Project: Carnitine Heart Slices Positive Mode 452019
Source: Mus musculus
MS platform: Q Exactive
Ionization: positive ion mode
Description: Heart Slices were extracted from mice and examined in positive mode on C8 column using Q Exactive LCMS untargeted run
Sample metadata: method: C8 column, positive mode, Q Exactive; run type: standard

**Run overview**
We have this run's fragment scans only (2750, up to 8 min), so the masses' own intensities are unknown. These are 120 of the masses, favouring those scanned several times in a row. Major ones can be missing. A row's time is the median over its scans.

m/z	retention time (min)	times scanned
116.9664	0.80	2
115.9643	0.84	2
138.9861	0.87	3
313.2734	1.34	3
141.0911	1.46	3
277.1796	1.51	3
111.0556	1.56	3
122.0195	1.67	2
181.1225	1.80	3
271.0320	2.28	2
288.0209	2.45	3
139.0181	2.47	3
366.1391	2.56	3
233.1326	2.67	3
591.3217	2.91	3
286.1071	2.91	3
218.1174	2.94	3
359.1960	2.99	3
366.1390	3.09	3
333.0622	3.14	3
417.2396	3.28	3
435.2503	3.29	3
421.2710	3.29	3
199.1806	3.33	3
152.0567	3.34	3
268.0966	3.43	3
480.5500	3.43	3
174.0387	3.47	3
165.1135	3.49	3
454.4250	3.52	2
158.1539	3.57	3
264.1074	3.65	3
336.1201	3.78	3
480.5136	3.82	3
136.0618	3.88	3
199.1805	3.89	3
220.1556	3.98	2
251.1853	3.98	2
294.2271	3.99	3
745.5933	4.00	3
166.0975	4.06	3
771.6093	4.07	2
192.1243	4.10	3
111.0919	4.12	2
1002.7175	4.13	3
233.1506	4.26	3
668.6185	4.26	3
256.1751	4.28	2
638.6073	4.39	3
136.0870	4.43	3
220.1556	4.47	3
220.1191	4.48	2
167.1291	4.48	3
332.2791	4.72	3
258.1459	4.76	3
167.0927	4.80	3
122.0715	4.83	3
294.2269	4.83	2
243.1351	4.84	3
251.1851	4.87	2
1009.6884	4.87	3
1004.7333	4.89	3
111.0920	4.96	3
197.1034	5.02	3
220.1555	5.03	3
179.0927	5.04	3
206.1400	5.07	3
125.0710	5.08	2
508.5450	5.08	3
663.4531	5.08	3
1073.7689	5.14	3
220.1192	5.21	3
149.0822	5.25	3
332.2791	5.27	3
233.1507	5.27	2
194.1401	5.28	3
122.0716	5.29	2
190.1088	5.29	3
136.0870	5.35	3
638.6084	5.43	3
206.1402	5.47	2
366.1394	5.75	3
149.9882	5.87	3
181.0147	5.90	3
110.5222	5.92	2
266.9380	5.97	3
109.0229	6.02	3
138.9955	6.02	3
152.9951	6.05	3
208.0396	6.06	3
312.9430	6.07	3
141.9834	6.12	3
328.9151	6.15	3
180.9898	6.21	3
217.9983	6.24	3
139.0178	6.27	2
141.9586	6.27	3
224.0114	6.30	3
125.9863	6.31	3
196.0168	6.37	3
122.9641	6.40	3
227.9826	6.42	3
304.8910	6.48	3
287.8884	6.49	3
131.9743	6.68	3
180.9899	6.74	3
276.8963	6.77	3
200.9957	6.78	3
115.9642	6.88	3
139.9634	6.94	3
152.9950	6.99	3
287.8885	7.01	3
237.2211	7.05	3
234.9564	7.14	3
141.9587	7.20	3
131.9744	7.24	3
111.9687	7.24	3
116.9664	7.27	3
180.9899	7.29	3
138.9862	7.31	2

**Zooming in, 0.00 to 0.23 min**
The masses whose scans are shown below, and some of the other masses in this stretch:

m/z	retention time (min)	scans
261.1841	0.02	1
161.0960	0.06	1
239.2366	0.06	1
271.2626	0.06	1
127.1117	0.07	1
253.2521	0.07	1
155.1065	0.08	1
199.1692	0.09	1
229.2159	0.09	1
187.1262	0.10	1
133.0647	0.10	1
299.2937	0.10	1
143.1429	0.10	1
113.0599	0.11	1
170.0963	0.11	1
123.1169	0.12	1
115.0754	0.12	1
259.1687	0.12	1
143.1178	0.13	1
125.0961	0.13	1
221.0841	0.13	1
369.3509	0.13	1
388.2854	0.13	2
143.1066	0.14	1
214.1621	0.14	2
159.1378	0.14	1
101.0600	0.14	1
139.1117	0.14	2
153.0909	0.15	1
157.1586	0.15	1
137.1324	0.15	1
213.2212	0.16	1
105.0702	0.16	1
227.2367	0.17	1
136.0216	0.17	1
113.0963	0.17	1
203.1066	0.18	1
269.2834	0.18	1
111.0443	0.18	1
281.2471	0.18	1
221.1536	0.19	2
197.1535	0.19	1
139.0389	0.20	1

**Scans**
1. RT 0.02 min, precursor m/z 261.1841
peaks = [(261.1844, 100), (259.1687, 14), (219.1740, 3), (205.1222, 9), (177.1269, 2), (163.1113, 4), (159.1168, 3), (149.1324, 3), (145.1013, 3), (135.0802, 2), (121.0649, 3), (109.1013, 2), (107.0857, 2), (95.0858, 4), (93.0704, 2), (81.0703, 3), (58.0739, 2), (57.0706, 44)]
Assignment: Peaks explained: 205.1222 C13H17O2+, 163.1113 C11H15O+, 95.0858 C7H11+, 57.0706 C4H9+. Likely formula C17H24O2 ([M+H]+, ion C17H25O2+).

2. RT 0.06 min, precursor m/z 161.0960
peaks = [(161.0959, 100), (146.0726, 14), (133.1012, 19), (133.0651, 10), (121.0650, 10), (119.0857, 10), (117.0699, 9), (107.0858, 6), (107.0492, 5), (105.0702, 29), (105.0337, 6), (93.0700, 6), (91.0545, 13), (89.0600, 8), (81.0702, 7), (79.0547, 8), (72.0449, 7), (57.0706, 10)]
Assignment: Assigned product ions: 133.1012 C10H13+, 105.0702 C8H9+. Ion formula C11H13O+; adduct and structure open.

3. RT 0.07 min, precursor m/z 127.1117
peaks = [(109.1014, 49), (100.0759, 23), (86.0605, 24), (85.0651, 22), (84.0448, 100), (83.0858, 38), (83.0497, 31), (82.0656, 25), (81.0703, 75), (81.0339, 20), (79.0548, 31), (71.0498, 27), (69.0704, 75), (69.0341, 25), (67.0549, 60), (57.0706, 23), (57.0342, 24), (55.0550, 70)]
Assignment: Precursor loses H2O to 109.1014, C3H6 to 85.0651, C2H6O to 81.0703, C4H8 to 71.0498. Fragment formulas: 81.0703 C6H9+, 69.0704 C5H9+, 55.0550 C4H7+. Likely formula C8H14O ([M+H]+, ion C8H15O+).
Candidates for C8H14O [M+H]+, with the chance of each:
13% 6-octenal, CC=CCCCCC=O
10% Oct-1-en-3-one, C=CC(=O)CCCCC
77% not listed

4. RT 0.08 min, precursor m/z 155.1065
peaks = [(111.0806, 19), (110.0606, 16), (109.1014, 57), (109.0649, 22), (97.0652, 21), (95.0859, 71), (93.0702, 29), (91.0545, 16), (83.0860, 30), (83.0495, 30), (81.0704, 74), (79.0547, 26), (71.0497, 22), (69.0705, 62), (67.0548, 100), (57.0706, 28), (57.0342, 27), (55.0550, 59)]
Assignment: Precursor loses CH2O2 to 109.1014, C2H6O to 109.0649, C2H4O2 to 95.0859. Low-mass fragments fit 109.1014 C8H13+, 95.0859 C7H11+, 83.0860 C6H11+, 83.0495 C5H7O+, 81.0704 C6H9+.

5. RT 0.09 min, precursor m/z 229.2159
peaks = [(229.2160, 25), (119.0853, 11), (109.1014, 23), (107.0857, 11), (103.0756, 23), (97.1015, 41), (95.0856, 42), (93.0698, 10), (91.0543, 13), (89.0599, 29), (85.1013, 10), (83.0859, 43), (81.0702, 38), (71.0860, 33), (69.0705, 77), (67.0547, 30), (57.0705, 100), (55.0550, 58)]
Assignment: Peaks explained: 83.0859 C6H11+, 69.0705 C5H9+, 57.0705 C4H9+, 55.0550 C4H7+. Ion formula C14H29O2+; adduct and structure open. Class: Fatty Acyls.

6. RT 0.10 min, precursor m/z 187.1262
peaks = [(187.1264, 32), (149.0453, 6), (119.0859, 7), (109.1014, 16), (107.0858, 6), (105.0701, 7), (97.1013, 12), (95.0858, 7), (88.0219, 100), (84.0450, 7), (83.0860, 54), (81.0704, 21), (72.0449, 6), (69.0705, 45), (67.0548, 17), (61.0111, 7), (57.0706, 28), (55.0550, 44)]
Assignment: [M+H]+ of C9H18N2S, probably 3-cyclohexyl-1,1-dimethylthiourea, CN(C)C(=S)NC1CCCCC1. A better scan would help confirm this.
Candidates for C9H18N2S [M+H]+, with the chance of each:
73% 3-cyclohexyl-1,1-dimethylthiourea, CN(C)C(=S)NC1CCCCC1
27% not listed

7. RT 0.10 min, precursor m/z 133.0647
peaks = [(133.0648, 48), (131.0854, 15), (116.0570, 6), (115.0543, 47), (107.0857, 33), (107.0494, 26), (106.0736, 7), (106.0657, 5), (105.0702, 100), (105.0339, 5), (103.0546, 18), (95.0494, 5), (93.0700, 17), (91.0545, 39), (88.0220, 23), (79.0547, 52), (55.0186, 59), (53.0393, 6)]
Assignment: Precursor loses H2O to 115.0543, CO to 105.0702, C2H2O to 91.0545, C6H6 to 55.0186. Fragments: 105.0702 C8H9+, 55.0186 C3H3O+. Likely formula C9H8O ([M+H]+, ion C9H9O+).
Candidates for C9H8O [M+H]+, with the chance of each:
6% cinnamaldehyde, O=CC=Cc1ccccc1
6% 4H-1-Benzopyran, C1=COc2ccccc2C1
88% not listed

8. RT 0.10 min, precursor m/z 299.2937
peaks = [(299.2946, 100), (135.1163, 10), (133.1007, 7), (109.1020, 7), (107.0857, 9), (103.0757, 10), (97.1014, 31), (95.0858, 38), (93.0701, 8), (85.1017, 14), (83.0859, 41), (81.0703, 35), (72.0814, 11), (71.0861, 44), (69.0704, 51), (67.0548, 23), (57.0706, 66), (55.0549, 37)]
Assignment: Fragment formulas: 71.0861 C5H11+, 69.0704 C5H9+, 57.0706 C4H9+. Likely formula C19H38O2 ([M+H]+, ion C19H39O2+). Class: Fatty Acyls.

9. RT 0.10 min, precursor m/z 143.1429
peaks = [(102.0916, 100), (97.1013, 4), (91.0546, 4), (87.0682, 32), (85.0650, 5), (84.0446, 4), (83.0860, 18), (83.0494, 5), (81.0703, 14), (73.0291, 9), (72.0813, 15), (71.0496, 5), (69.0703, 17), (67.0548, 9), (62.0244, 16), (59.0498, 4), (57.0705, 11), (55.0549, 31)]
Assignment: Peaks explained: 83.0860 C6H11+, 81.0703 C6H9+, 69.0703 C5H9+, 55.0549 C4H7+. Likely formula C9H18O ([M+H]+, ion C9H19O+). Much of the strong signal is not assigned to this ion.

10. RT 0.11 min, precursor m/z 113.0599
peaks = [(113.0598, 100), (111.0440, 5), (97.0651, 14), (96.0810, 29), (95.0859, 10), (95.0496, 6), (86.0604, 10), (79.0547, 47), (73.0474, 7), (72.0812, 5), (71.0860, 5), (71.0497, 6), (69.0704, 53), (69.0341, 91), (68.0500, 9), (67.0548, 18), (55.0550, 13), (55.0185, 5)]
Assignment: Precursor loses CO2 to 69.0704, CH2O2 to 67.0548. Fragments: 95.0496 C6H7O+, 71.0497 C4H7O+, 69.0704 C5H9+, 69.0341 C4H5O+, 67.0548 C5H7+, 55.0550 C4H7+. Best ion formula, uncertain: C6H9O2+. May be an in-source fragment.

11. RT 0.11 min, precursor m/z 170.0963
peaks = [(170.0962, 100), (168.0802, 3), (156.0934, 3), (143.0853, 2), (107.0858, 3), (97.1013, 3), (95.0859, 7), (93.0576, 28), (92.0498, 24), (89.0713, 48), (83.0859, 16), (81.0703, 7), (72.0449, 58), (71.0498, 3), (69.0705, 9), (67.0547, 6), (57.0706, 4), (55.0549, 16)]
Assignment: Precursor loses C6H6 to 92.0498. Assigned ions: 92.0498 C6H6N+, 55.0549 C4H7+. Ion formula C12H12N+; adduct and structure open.

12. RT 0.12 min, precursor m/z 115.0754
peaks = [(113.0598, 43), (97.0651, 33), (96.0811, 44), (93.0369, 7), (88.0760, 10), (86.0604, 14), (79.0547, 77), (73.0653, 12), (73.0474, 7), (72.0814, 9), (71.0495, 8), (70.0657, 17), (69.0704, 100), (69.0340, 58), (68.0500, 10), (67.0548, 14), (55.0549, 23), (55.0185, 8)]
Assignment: Precursor loses H2O to 97.0651, 2 H2O to 79.0547, CH2O2 to 69.0704, C2H6O to 69.0340. Low-mass fragments fit 113.0598 C6H9O2+, 97.0651 C6H9O+, 86.0604 C4H8NO+, 70.0657 C4H8N+, 69.0340 C4H5O+. Commonly read as 70.0657 (proline immonium), though other structures fit.

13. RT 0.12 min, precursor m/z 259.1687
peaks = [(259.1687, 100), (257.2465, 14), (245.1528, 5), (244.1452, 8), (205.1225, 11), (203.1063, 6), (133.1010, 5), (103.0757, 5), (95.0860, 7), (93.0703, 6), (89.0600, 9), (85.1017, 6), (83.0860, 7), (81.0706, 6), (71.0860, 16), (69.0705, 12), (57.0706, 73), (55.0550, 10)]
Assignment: Fragments: 205.1225 C13H17O2+, 95.0860 C7H11+, 71.0860 C5H11+, 69.0705 C5H9+, 57.0706 C4H9+, 55.0550 C4H7+. Best ion formula, uncertain: C17H23O2+.

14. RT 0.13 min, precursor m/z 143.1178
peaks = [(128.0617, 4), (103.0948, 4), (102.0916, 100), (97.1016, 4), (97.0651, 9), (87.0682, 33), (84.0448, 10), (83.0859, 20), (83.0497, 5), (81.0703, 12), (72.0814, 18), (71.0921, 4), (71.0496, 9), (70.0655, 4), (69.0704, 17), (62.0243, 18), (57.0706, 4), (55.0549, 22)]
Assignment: Fragment formulas: 102.0916 C5H12NO+, 55.0549 C4H7+. Best ion formula, uncertain: C7H15N2O+.

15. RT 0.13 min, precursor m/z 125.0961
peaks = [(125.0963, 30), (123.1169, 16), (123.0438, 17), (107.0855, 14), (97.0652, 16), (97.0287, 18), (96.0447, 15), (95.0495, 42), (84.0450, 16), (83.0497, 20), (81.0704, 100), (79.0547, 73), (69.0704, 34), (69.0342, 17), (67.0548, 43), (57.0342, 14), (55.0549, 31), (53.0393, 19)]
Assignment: Precursor loses C2H4 to 97.0652, C3H6 to 83.0497, C2H6O to 79.0547, C4H8 to 69.0342. Assigned product ions: 81.0704 C6H9+, 79.0547 C6H7+, 67.0548 C5H7+. Likely formula C8H12O ([M+H]+, ion C8H13O+).

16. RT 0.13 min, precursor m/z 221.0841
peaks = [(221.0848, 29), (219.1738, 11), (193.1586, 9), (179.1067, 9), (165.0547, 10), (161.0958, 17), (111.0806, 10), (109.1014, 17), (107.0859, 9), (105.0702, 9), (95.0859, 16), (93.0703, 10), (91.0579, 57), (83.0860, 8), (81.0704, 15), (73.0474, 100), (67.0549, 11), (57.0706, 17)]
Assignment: Low-mass fragments fit 111.0806 C7H11O+, 109.1014 C8H13+, 95.0859 C7H11+, 93.0703 C7H9+, 81.0704 C6H9+.

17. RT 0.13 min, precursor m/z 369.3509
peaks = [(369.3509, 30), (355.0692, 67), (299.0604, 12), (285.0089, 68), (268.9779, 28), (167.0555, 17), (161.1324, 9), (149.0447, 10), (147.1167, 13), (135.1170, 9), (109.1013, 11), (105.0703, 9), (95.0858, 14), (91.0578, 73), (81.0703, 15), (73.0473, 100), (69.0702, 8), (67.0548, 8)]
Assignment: Ion formula C27H45+; adduct and structure open. A better scan would help confirm this. Much of the strong signal is not assigned to this ion.

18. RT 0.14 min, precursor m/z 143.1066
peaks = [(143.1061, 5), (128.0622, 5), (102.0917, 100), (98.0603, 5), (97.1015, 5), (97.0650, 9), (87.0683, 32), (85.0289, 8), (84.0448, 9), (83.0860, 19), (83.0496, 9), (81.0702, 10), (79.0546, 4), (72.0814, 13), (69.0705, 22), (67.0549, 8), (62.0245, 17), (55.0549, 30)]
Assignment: Precursor loses C2H4O2 to 83.0860. Assigned product ions: 69.0705 C5H9+, 55.0549 C4H7+. Likely formula C8H14O2 ([M+H]+, ion C8H15O2+). Much of the strong signal is not assigned to this ion.

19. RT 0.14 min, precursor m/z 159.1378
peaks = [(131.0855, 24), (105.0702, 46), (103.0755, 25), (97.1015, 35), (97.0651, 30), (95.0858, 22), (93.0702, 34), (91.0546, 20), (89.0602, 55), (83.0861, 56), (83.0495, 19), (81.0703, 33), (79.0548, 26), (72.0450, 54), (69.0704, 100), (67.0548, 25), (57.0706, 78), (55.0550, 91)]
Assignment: Fragment formulas: 83.0861 C6H11+, 69.0704 C5H9+, 57.0706 C4H9+, 55.0550 C4H7+. Likely formula C9H18O2 ([M+H]+, ion C9H19O2+).
Candidates for C9H18O2 [M+H]+, with the chance of each:
11% 7-methyloctanoic acid, CC(C)CCCCCC(=O)O
9% Perlargonic acid, CCCCCCCCC(=O)O
7% 2-methyloctanoic acid, CCCCCCC(C)C(=O)O
5% 6-methyloctanoic acid, CCC(C)CCCCC(=O)O
4% 2,6-dimethylheptanoic acid, CC(C)CCCC(C)C(=O)O
64% not listed

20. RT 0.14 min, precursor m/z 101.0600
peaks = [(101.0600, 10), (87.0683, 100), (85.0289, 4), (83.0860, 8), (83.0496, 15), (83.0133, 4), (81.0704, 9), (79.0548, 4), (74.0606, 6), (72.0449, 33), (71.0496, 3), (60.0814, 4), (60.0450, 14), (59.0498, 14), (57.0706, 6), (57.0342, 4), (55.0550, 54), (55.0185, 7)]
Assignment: Precursor loses H2O to 83.0496, C2H2O to 59.0498, CH2O2 to 55.0550. Ion formula C5H9O2+; adduct and structure open. A better scan would help confirm this. Much of the strong signal is not assigned to this ion.

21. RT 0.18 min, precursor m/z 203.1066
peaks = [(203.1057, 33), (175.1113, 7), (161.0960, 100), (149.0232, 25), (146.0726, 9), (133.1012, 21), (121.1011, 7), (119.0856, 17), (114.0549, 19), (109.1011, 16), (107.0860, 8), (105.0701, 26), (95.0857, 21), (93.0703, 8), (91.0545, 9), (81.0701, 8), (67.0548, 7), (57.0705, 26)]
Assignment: Assigned product ions: 161.0960 C11H13O+, 105.0701 C8H9+, 57.0705 C4H9+. Ion formula C13H15O2+; adduct and structure open.

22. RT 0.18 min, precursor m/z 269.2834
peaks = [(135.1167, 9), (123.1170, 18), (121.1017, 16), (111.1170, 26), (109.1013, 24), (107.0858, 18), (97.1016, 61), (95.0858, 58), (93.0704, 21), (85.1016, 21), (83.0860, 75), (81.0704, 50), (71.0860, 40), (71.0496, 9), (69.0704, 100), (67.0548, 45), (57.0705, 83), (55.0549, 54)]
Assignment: Peaks explained: 83.0860 C6H11+, 69.0704 C5H9+, 57.0705 C4H9+. Tentatively the lipid FOH 18:1 (C18H36O, [M+H]+).

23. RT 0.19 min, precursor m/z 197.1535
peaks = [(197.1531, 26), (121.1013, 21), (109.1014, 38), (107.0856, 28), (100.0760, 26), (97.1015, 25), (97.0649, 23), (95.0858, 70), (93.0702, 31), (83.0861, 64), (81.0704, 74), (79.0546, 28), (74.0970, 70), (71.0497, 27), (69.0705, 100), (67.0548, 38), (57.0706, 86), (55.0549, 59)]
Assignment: Peaks explained: 81.0704 C6H9+, 69.0705 C5H9+, 57.0706 C4H9+. Ion formula C12H21O2+; adduct and structure open.

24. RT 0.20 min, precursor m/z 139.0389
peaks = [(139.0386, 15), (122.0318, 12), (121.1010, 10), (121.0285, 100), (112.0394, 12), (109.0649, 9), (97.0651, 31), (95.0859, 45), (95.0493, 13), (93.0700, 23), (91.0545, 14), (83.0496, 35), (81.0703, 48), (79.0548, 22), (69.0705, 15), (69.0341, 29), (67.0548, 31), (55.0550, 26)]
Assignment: Peaks explained: 121.0285 C7H5O2+, 95.0493 C6H7O+, 83.0496 C5H7O+, 69.0341 C4H5O+, 67.0548 C5H7+, 55.0550 C4H7+. Ion formula C7H7O3+; adduct and structure open.

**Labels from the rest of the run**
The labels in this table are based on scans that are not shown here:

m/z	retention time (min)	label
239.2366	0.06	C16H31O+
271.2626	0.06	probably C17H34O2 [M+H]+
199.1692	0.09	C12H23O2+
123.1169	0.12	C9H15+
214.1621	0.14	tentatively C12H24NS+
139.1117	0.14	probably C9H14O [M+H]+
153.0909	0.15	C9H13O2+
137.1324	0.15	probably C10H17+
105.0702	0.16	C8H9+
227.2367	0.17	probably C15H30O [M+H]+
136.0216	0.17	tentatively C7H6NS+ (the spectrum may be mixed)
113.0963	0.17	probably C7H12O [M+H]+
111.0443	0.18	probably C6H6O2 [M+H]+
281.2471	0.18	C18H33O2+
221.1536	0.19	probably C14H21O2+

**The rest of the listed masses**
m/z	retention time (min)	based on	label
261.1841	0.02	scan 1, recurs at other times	probably C17H24O2 [M+H]+ (perhaps background, or a peak's tail)
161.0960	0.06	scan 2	C11H13O+
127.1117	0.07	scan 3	probably C8H14O [M+H]+
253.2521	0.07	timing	probably [M+H-H2O]+ of the molecule that gives 271.2626 (C17H34O2)
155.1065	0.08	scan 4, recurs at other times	unassigned (perhaps background, or a peak's tail)
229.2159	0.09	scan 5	C14H29O2+
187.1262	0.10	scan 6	likely 3-cyclohexyl-1,1-dimethylthiourea, C9H18N2S [M+H]+
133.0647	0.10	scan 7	probably C9H8O [M+H]+
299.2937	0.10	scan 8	probably C19H38O2 [M+H]+
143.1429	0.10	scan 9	probably C9H18O [M+H]+ (the spectrum may be mixed)
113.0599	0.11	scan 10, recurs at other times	tentatively C6H9O2+ (perhaps background, or a peak's tail)
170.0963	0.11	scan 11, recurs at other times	probably C12H12N+ (perhaps background, or a peak's tail)
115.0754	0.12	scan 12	unassigned
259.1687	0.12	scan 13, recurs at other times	tentatively C17H23O2+ (perhaps background, or a peak's tail)
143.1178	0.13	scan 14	tentatively C7H15N2O+
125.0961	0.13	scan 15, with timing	probably [M+H-H2O]+ of the molecule that gives 143.1066 (C8H14O2)
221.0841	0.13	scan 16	unassigned
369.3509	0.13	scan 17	probably C27H45+ (the spectrum may be mixed)
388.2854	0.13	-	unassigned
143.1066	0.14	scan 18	probably C8H14O2 [M+H]+ (the spectrum may be mixed)
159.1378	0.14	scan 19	probably C9H18O2 [M+H]+
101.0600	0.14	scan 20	probably C5H9O2+ (the spectrum may be mixed)
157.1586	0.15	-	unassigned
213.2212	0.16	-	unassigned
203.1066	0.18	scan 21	C13H15O2+
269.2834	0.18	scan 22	tentatively FOH 18:1, C18H36O [M+H]+
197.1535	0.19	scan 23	C12H21O2+
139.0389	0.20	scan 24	C7H7O3+

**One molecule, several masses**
- At 0.06 min, 2 masses probably come from one molecule, C17H34O2: 271.2626 [M+H]+ and 253.2521 [M+H-H2O]+.
- At 0.14 min, 2 masses probably come from one molecule, C8H14O2: 143.1066 [M+H]+ and 125.0961 [M+H-H2O]+.